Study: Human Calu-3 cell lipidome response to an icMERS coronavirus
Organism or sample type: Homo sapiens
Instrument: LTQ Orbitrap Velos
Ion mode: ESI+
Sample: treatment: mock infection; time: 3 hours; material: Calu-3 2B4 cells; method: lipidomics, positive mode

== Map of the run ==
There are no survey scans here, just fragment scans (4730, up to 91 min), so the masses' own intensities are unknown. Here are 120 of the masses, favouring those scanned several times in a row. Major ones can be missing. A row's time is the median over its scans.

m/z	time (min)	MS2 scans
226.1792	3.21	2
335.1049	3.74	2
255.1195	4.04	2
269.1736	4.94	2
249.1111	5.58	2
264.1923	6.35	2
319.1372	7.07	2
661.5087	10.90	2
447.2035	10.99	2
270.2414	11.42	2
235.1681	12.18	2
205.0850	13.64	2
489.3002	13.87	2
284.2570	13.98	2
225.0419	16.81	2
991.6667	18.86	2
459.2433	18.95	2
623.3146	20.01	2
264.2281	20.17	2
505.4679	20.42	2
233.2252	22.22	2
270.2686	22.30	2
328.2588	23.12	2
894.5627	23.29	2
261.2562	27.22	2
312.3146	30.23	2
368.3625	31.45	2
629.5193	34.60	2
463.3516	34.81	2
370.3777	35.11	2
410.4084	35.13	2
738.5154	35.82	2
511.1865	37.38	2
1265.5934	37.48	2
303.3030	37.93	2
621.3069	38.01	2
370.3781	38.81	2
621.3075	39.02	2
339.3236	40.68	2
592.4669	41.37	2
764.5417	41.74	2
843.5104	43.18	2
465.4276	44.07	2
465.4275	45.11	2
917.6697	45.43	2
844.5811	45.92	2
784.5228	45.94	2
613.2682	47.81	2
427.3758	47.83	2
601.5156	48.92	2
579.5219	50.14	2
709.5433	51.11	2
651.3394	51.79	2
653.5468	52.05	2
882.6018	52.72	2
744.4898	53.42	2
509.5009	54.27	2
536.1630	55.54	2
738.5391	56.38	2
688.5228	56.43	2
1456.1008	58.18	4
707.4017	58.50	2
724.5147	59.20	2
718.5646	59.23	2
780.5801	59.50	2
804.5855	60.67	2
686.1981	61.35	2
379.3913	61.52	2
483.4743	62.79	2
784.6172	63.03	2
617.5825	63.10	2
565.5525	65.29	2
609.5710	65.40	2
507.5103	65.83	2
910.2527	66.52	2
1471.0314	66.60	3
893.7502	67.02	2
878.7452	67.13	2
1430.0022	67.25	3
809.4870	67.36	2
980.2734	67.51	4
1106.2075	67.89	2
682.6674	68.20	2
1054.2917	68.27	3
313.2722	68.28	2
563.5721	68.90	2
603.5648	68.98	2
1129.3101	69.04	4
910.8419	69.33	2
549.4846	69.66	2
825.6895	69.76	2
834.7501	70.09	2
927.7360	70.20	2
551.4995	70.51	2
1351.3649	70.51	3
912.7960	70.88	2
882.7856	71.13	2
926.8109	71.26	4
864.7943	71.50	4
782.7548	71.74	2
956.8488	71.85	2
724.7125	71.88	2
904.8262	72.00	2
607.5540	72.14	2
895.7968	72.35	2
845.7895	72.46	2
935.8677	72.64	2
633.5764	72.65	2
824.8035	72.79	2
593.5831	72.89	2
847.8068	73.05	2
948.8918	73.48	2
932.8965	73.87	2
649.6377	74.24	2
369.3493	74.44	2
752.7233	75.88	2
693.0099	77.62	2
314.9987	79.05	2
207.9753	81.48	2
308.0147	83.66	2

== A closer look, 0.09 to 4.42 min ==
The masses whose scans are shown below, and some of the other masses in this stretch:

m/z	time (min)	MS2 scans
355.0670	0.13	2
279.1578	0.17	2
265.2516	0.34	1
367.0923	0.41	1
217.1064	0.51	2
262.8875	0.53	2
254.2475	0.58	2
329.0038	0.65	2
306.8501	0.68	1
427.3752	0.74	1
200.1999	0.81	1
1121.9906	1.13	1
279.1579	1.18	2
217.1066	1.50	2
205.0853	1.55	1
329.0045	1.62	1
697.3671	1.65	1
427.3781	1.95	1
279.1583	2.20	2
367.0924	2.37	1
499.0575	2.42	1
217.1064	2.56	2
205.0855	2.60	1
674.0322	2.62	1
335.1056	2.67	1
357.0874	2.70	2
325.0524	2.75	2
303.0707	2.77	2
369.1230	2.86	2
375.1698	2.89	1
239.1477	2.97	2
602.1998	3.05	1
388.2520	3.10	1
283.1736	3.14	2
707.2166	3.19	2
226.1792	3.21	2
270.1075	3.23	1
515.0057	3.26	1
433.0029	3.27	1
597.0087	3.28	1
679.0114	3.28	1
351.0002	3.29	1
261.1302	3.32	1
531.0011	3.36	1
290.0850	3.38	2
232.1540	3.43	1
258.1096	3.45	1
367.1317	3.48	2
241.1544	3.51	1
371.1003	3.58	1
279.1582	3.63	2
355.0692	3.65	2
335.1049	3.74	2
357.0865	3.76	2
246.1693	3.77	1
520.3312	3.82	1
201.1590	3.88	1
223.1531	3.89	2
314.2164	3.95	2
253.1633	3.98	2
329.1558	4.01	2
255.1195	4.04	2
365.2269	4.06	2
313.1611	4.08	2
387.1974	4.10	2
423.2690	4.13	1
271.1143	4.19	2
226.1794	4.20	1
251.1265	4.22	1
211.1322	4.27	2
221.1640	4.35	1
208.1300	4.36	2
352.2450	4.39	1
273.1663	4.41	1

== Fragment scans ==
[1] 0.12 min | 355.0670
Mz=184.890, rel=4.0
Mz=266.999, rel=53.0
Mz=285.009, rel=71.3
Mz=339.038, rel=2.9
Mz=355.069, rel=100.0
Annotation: Likely siloxane background ion.

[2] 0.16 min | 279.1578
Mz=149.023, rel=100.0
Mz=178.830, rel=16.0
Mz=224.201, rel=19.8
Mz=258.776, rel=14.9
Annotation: Ion C16H23O4+, likely [M+H]+ of C16H22O4; structure open.
Ranked candidates for C16H22O4 [M+H]+: Diisobutyl phthalate, CC(C)COC(=O)c1ccccc1C(=O)OCC(C)C (0.27); Dibutyl phthalate, CCCCOC(=O)c1ccccc1C(=O)OCCCC (0.07); Octyl hydrogen phthalate, CCCCCCCCOC(=O)c1ccccc1C(=O)O (0.05); something else (0.61)
Peak assignments: 149.023 C8H5O3+

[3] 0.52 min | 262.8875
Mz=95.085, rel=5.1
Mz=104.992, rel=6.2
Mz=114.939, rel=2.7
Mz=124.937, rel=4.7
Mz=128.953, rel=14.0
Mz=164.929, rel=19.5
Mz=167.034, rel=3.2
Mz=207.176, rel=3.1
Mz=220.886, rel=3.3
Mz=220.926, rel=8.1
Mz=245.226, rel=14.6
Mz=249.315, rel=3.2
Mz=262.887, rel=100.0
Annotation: Likely inorganic or metal-containing ion. A better scan would help confirm this.

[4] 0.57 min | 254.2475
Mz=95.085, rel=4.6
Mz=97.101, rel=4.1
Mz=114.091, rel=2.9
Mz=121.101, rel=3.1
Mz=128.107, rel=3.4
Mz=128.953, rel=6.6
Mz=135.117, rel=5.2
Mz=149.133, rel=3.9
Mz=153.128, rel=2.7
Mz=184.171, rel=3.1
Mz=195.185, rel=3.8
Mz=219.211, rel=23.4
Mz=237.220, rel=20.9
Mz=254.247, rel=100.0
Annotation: Ion C16H32NO+, likely [M+H]+ of C16H31NO; structure open. Class: Fatty Acyls.
Peak assignments: 95.085 C7H11+; 97.101 C7H13+; 114.091 C6H12NO+; 121.101 C9H13+; 128.107 C7H14NO+; 135.117 C10H15+; 153.128 C10H17O+; 219.211 C16H27+; 237.220 C16H29O+; 254.247 C16H32NO+ (precursor)

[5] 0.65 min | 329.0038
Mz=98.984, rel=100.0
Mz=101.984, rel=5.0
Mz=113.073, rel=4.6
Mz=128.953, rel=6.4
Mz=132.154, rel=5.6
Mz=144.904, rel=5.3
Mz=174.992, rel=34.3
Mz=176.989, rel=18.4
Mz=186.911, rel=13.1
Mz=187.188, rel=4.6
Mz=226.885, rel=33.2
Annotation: Likely inorganic or metal-containing ion.

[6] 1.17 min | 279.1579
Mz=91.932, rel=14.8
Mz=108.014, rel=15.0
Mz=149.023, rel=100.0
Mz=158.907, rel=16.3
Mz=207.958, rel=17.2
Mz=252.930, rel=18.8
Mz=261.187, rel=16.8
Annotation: Ion C16H23O4+, likely [M+H]+ of C16H22O4; structure open. Class: Benzene and substituted derivatives.
Ranked candidates for C16H22O4 [M+H]+: Octyl hydrogen phthalate, CCCCCCCCOC(=O)c1ccccc1C(=O)O (0.15); Dibutyl phthalate, CCCCOC(=O)c1ccccc1C(=O)OCCCC (0.05); Diisobutyl phthalate, CC(C)COC(=O)c1ccccc1C(=O)OCC(C)C (0.05); something else (0.75)
Peak assignments: 149.023 C8H5O3+

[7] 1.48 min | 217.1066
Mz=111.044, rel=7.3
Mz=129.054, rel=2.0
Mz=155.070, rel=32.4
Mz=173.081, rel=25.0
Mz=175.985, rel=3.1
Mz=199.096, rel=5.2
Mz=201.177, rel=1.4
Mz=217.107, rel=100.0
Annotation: [M+H]+ of C10H16O5; best candidate, uncertain: Lactone G (AA-DEG), O=C1CCCCC(=O)OCCOCCO1. A better scan would help confirm this.
Ranked candidates: Lactone G (AA-DEG), O=C1CCCCC(=O)OCCOCCO1 as [M+H]+ (0.58); bis(2-hydroxyethyl) hexanedioate, O=C(CCCCC(=O)OCCO)OCCO as [M+H-H2O]+ (0.05); something else (0.37)
Peak assignments: 111.044 C6H7O2+; 129.054 C6H9O3+; 155.070 C8H11O3+; 173.081 C8H13O4+; 199.096 C10H15O4+; 217.107 C10H17O5+ (precursor)

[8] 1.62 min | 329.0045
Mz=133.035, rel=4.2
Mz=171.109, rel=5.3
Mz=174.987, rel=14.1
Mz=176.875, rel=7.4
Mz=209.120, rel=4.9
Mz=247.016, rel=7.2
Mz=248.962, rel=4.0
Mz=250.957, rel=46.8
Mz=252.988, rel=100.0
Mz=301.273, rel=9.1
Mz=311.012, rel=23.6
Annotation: Likely inorganic or metal-containing ion. A better scan would help confirm this.

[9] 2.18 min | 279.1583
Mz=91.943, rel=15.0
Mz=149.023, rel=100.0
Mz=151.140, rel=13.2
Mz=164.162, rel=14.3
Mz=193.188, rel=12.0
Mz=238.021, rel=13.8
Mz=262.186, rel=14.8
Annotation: Ion C16H23O4+, likely [M+H]+ of C16H22O4; structure open. Class: Benzene and substituted derivatives.
Ranked candidates for C16H22O4 [M+H]+: Octyl hydrogen phthalate, CCCCCCCCOC(=O)c1ccccc1C(=O)O (0.13); something else (0.87)
Peak assignments: 149.023 C8H5O3+

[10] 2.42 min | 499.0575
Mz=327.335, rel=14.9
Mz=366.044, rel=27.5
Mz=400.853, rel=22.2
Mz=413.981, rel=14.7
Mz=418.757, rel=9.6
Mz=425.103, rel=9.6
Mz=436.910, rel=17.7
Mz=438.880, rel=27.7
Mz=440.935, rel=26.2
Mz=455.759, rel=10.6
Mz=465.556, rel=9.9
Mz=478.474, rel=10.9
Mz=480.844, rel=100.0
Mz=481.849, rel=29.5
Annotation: Likely inorganic or metal-containing ion.

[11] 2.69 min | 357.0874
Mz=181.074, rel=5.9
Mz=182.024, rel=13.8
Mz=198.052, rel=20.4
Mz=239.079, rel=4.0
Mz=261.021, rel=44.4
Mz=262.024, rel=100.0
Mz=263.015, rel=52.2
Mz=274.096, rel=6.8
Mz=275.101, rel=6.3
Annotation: Composition C16H18N2NaO4S+; not identified further.

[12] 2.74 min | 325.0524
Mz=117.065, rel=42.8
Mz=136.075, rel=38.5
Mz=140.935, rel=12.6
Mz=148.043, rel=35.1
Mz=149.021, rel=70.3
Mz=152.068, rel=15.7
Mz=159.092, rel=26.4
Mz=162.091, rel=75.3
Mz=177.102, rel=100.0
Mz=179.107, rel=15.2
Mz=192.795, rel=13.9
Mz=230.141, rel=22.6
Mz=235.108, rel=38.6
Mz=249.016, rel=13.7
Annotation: Neutral losses: C6H8O6 to 149.021. Small ions: 117.065 C4H9N2O2+. Formula: undetermined. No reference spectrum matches.

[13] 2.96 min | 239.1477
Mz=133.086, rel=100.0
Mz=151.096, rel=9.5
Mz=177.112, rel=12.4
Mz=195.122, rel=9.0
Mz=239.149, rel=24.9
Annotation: [M+H]+ of C10H22O6; best candidate, uncertain: pentaethylene glycol, OCCOCCOCCOCCOCCO. Class: Organooxygen compounds.
Ranked candidates for C10H22O6 [M+H]+: pentaethylene glycol, OCCOCCOCCOCCOCCO (0.68); something else (0.32)
Peak assignments: 133.086 C6H13O3+; 151.096 C6H15O4+; 177.112 C8H17O4+; 195.122 C8H19O5+; 239.149 C10H23O6+ (precursor)

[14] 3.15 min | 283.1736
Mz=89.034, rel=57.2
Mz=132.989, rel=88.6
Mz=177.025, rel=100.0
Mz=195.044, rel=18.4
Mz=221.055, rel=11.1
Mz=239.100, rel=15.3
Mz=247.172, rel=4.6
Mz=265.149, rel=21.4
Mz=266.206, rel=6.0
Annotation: Composition C12H27O7+; not identified further. A better scan would help confirm this. Some main peaks are unassigned, so the spectrum may be mixed.

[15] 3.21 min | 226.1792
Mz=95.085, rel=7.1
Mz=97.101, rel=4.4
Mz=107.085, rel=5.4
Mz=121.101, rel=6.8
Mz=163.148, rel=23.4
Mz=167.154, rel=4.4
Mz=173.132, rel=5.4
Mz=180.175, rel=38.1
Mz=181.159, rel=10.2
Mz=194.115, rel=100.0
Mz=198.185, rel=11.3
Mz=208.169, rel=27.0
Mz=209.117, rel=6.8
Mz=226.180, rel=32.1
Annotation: Ion formula probably C13H24NO2+.
Peak assignments: 95.085 C7H11+; 97.101 C7H13+; 107.085 C8H11+; 121.101 C9H13+; 163.148 C12H19+; 173.132 C13H17+; 180.175 C12H22N+; 181.159 C12H21O+; 198.185 C12H24NO+; 208.169 C13H22NO+; 226.180 C13H24NO2+ (precursor)

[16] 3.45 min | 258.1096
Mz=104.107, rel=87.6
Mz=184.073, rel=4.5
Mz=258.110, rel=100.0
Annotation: Composition C8H21NO6P+; not identified further. Class: Glycerophospholipids.
Peak assignments: 104.107 C5H14NO+; 184.073 C5H15NO4P+; 258.110 C8H21NO6P+ (precursor)

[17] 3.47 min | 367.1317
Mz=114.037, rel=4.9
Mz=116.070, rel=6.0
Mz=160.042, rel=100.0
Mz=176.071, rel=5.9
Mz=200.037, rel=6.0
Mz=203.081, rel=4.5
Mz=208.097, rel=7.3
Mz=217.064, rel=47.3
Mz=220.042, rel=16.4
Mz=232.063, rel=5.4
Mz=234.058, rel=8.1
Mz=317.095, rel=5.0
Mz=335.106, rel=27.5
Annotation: [M+H]+ of C17H22N2O5S, probably COC(=O)C(NC(=O)Cc1ccccc1)C1NC(C(=O)O)C(C)(C)S1. Class: Carboxylic acids and derivatives.
Ranked candidates for C17H22N2O5S [M+H]+: COC(=O)C(NC(=O)Cc1ccccc1)C1NC(C(=O)O)C(C)(C)S1 (0.72); something else (0.28)
Peak assignments: 114.037 C5H8NS+; 116.070 C5H10NO2+; 160.042 C6H10NO2S+ (piece *C1NC(C(=O)O)C(C)(C)S1); 176.071 C10H10NO2+; 200.037 C8H10NO3S+; 203.081 C11H11N2O2+; 208.097 C11H14NO3+ (piece *C(NC(=O)Cc1ccccc1)C(=O)OC); 220.042 C11H10NO2S+; 232.063 C9H14NO4S+ (piece *C(C(=O)OC)C1NC(C(=O)O)C(C)(C)S1); 234.058 C12H12NO2S+; 317.095 C16H17N2O3S+; 335.106 C16H19N2O4S+

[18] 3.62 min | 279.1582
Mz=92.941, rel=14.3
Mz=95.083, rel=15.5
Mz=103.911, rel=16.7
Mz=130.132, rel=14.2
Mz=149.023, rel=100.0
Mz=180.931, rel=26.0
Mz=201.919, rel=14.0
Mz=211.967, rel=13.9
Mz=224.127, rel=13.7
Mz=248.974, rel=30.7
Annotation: Ion C16H23O4+, likely [M+H]+ of C16H22O4; structure open.

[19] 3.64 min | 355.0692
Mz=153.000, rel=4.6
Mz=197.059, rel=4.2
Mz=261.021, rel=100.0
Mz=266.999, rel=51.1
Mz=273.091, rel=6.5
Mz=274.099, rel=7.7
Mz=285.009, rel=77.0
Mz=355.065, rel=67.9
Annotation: Likely siloxane background ion.

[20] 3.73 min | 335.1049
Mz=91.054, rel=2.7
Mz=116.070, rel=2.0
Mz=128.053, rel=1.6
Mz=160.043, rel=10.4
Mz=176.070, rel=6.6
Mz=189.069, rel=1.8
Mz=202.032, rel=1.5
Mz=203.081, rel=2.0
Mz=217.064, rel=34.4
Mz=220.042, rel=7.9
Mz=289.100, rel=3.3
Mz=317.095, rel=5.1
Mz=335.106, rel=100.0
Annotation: Level 2: Penicillin G | C16H18N2O4S | [M+H]+ | c1cccc(CC(O)=NC2C(=O)N3C2SC(C)(C)C3C(=O)O)c1. Compound class: Organic acids and derivatives > Carboxylic acids and derivatives.
Peak assignments: 91.054 C7H7+ benzyl/tropylium; 116.070 C5H10NO2+; 128.053 C6H10NS+; 160.043 C6H10NO2S+; 176.070 C10H10NO2+; 203.081 C11H11N2O2+; 217.064 C8H13N2O3S+; 220.042 C11H10NO2S+; 289.100 C15H17N2O2S+; 317.095 C16H17N2O3S+; 335.106 C16H19N2O4S+ (precursor)

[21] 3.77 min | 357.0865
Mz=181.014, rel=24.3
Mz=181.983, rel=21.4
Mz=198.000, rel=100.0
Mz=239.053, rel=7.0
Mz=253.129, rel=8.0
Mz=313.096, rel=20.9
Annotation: Elutes with scan 20, and together they fit one molecule, C16H18N2O4S, as [M+H]+ there and [M+Na]+ here. [M+Na]+ of C16H18N2O4S; probably Penicillin G, CC1(C)SC2C(NC(=O)Cc3ccccc3)C(=O)N2C1C(=O)O or a near isomer. Class: Peptidomimetics. A better scan would help confirm this.
Peak assignments: 239.053 C15H11OS+

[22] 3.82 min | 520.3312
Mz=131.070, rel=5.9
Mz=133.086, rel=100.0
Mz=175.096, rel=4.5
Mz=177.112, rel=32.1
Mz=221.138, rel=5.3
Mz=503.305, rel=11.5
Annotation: undecaethylene glycol, OCCOCCOCCOCCOCCOCCOCCOCCOCCOCCOCCO or a close isomer (C22H46O12, [M+NH4]+). Class: Organooxygen compounds.
Ranked candidates for C22H46O12 [M+NH4]+: undecaethylene glycol, OCCOCCOCCOCCOCCOCCOCCOCCOCCOCCOCCO (0.43); something else (0.57)
Peak assignments: 131.070 C6H11O3+; 133.086 C6H13O3+; 175.096 C8H15O4+; 177.112 C8H17O4+; 221.138 C10H21O5+; 503.305 C22H47O12+

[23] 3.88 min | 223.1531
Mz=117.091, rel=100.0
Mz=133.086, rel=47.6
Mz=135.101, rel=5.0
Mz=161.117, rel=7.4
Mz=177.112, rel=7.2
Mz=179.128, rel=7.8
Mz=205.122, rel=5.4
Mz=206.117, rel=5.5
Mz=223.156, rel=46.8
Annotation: [M+H]+ of C10H22O5; best candidate, uncertain: 3,6,9,12-Tetraoxatetradecan-1-ol, CCOCCOCCOCCOCCO. Class: Organooxygen compounds.
Ranked candidates for C10H22O5 [M+H]+: 3,6,9,12-Tetraoxatetradecan-1-ol, CCOCCOCCOCCOCCO (0.68); something else (0.32)
Peak assignments: 117.091 C6H13O2+; 133.086 C6H13O3+; 135.101 C6H15O3+; 161.117 C8H17O3+; 177.112 C8H17O4+; 179.128 C8H19O4+; 223.156 C10H23O5+ (precursor)

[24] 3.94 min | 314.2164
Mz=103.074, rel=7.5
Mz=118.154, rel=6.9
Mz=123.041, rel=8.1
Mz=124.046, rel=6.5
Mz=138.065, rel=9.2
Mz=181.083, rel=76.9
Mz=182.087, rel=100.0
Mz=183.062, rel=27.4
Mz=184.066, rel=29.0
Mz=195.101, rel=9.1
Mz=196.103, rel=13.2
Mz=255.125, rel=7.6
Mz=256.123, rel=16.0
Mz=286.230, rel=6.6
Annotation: Ion formula probably C13H32NO7+. A better scan would help confirm this.

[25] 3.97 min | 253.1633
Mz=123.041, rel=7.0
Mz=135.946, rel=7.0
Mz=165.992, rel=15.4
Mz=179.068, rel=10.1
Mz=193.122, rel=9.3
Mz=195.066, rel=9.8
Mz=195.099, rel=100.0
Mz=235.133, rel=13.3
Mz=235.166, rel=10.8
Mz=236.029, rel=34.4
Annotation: Composition C11H25O6+; not identified further. A better scan would help confirm this.

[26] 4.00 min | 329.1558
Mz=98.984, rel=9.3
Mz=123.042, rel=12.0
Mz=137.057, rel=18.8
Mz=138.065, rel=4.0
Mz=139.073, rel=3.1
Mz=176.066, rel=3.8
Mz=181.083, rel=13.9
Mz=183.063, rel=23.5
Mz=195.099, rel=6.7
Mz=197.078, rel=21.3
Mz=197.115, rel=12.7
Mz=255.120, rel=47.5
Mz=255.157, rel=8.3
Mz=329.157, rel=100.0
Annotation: Neutral losses: C2H2O3 to 255.157, C5H8O4 to 197.115. Formula: undetermined. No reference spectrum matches.

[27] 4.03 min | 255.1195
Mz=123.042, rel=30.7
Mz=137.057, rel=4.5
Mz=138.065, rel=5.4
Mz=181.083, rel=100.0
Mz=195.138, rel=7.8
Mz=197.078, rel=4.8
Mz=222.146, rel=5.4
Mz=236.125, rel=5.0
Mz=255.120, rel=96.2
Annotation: Ion formula probably C11H20NaO5+.
Peak assignments: 123.042 C5H8NaO2+; 137.057 C6H10NaO2+; 181.083 C8H14NaO3+; 197.078 C8H14NaO4+; 255.120 C11H20NaO5+ (precursor)

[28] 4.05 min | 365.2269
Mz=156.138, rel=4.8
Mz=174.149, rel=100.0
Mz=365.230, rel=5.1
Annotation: Small ions: 174.149 C9H20NO2+. Formula candidates: C16H33N2O7+, score 0.40. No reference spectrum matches.

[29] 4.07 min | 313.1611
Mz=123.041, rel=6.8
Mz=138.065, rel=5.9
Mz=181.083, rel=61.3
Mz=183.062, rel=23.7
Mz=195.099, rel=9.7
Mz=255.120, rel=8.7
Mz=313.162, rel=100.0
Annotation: Ion C14H26NaO6+, likely [M+Na]+ of C14H26O6; structure open.
Peak assignments: 123.041 C5H8NaO2+; 181.083 C8H14NaO3+; 183.062 C7H12NaO4+; 195.099 C9H16NaO3+; 255.120 C11H20NaO5+; 313.162 C14H26NaO6+ (precursor)

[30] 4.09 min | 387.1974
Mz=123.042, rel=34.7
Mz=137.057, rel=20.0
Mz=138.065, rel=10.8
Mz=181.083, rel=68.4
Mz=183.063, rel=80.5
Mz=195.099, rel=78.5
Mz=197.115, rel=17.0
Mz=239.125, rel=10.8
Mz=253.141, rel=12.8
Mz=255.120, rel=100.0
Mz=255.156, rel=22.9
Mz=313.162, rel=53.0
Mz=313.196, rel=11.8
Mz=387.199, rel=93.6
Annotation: Ion C17H32NaO8+, likely [M+Na]+ of C17H32O8; structure open.
Peak assignments: 123.042 C5H8NaO2+; 137.057 C6H10NaO2+; 181.083 C8H14NaO3+; 183.063 C7H12NaO4+; 195.099 C9H16NaO3+; 197.115 C9H18NaO3+; 239.125 C11H20NaO4+; 253.141 C12H22NaO4+; 255.120 C11H20NaO5+; 255.156 C12H24NaO4+; 313.162 C14H26NaO6+; 387.199 C17H32NaO8+ (precursor)

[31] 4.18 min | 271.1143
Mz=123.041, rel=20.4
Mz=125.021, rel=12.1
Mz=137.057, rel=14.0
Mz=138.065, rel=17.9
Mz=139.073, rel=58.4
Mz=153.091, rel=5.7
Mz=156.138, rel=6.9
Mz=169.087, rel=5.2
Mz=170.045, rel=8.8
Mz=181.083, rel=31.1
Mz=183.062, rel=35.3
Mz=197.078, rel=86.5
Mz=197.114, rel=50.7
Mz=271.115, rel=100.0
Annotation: Neutral losses: C2H2O3 to 197.114, C5H8O4 to 139.073. Formula: undetermined. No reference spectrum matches.

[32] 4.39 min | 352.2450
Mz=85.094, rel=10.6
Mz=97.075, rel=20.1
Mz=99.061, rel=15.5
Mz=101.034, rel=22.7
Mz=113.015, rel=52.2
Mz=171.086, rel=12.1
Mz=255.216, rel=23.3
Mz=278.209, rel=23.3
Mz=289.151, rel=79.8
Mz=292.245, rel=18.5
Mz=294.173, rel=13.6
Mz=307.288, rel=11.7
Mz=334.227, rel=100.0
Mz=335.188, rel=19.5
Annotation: Small ions: 101.034 C3H5N2O2+, 97.075 C5H9N2+. Formula: undetermined. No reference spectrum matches.

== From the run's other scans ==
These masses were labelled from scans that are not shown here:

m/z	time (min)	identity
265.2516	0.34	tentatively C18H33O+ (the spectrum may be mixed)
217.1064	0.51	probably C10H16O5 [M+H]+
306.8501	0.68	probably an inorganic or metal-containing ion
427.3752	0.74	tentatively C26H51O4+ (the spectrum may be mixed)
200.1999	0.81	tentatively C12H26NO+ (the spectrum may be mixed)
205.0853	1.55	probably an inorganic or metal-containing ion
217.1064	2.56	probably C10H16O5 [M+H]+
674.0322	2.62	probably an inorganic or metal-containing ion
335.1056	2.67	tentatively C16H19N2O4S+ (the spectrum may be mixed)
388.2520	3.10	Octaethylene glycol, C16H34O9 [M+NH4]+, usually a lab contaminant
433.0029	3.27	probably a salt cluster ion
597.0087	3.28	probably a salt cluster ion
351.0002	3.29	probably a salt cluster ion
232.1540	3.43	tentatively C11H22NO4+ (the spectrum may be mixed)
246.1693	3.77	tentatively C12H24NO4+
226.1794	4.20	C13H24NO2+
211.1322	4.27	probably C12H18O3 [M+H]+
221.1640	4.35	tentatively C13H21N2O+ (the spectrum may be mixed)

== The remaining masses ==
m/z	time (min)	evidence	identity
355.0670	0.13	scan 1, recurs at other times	probably a siloxane background ion (perhaps background, or a peak's tail)
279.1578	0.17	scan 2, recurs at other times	probably C16H22O4 [M+H]+ (perhaps background, or a peak's tail)
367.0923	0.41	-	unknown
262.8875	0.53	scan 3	probably an inorganic or metal-containing ion
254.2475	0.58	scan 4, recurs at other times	probably C16H31NO [M+H]+ (perhaps background, or a peak's tail)
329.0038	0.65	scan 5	probably an inorganic or metal-containing ion
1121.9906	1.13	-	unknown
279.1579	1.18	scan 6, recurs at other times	probably C16H22O4 [M+H]+ (perhaps background, or a peak's tail)
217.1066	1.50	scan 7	tentatively Lactone G (AA-DEG), C10H16O5 [M+H]+, usually a lab contaminant
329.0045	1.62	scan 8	probably an inorganic or metal-containing ion
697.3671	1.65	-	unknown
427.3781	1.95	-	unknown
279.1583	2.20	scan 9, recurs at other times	probably C16H22O4 [M+H]+ (perhaps background, or a peak's tail)
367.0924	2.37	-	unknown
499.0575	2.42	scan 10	probably an inorganic or metal-containing ion
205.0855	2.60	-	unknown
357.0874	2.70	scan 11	probably C16H18N2NaO4S+
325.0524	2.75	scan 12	unknown
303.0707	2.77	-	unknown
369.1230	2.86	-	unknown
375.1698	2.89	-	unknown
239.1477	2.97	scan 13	tentatively pentaethylene glycol, C10H22O6 [M+H]+, usually a lab contaminant
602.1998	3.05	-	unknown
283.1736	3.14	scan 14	probably C12H27O7+ (the spectrum may be mixed)
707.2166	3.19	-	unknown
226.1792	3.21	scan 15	tentatively C13H24NO2+
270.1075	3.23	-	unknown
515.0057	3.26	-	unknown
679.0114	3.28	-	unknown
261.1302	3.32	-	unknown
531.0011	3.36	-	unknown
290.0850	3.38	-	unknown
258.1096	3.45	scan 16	C8H21NO6P+
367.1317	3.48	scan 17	likely COC(=O)C(NC(=O)Cc1ccccc1)C1NC(C(=O)O)C(C)(C)S1, C17H22N2O5S [M+H]+
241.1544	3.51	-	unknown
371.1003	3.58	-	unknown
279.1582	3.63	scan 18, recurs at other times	probably C16H22O4 [M+H]+ (perhaps background, or a peak's tail)
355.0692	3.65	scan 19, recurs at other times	probably a siloxane background ion (perhaps background, or a peak's tail)
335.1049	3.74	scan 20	putatively Penicillin G, C16H18N2O4S [M+H]+
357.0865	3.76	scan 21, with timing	probably [M+Na]+ of the molecule that gives 335.1049 (putatively Penicillin G)
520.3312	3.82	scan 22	undecaethylene glycol or an isomer, C22H46O12 [M+NH4]+, usually a lab contaminant
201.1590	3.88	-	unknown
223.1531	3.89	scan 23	tentatively 3,6,9,12-Tetraoxatetradecan-1-ol, C10H22O5 [M+H]+, usually a lab contaminant
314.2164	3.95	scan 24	tentatively C13H32NO7+
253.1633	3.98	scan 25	probably C11H25O6+
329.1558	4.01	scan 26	unknown
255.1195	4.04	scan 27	tentatively C11H20NaO5+
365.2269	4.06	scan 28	unknown
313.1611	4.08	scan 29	probably C14H26O6 [M+Na]+
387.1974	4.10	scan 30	probably C17H32O8 [M+Na]+
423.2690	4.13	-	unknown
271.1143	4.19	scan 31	unknown
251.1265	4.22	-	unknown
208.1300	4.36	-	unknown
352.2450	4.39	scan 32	unknown
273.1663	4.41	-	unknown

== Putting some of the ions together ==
- At 3.74 min, 2 masses probably come from one molecule, putatively Penicillin G (C16H18N2O4S): 335.1049 [M+H]+ and 357.0865 [M+Na]+.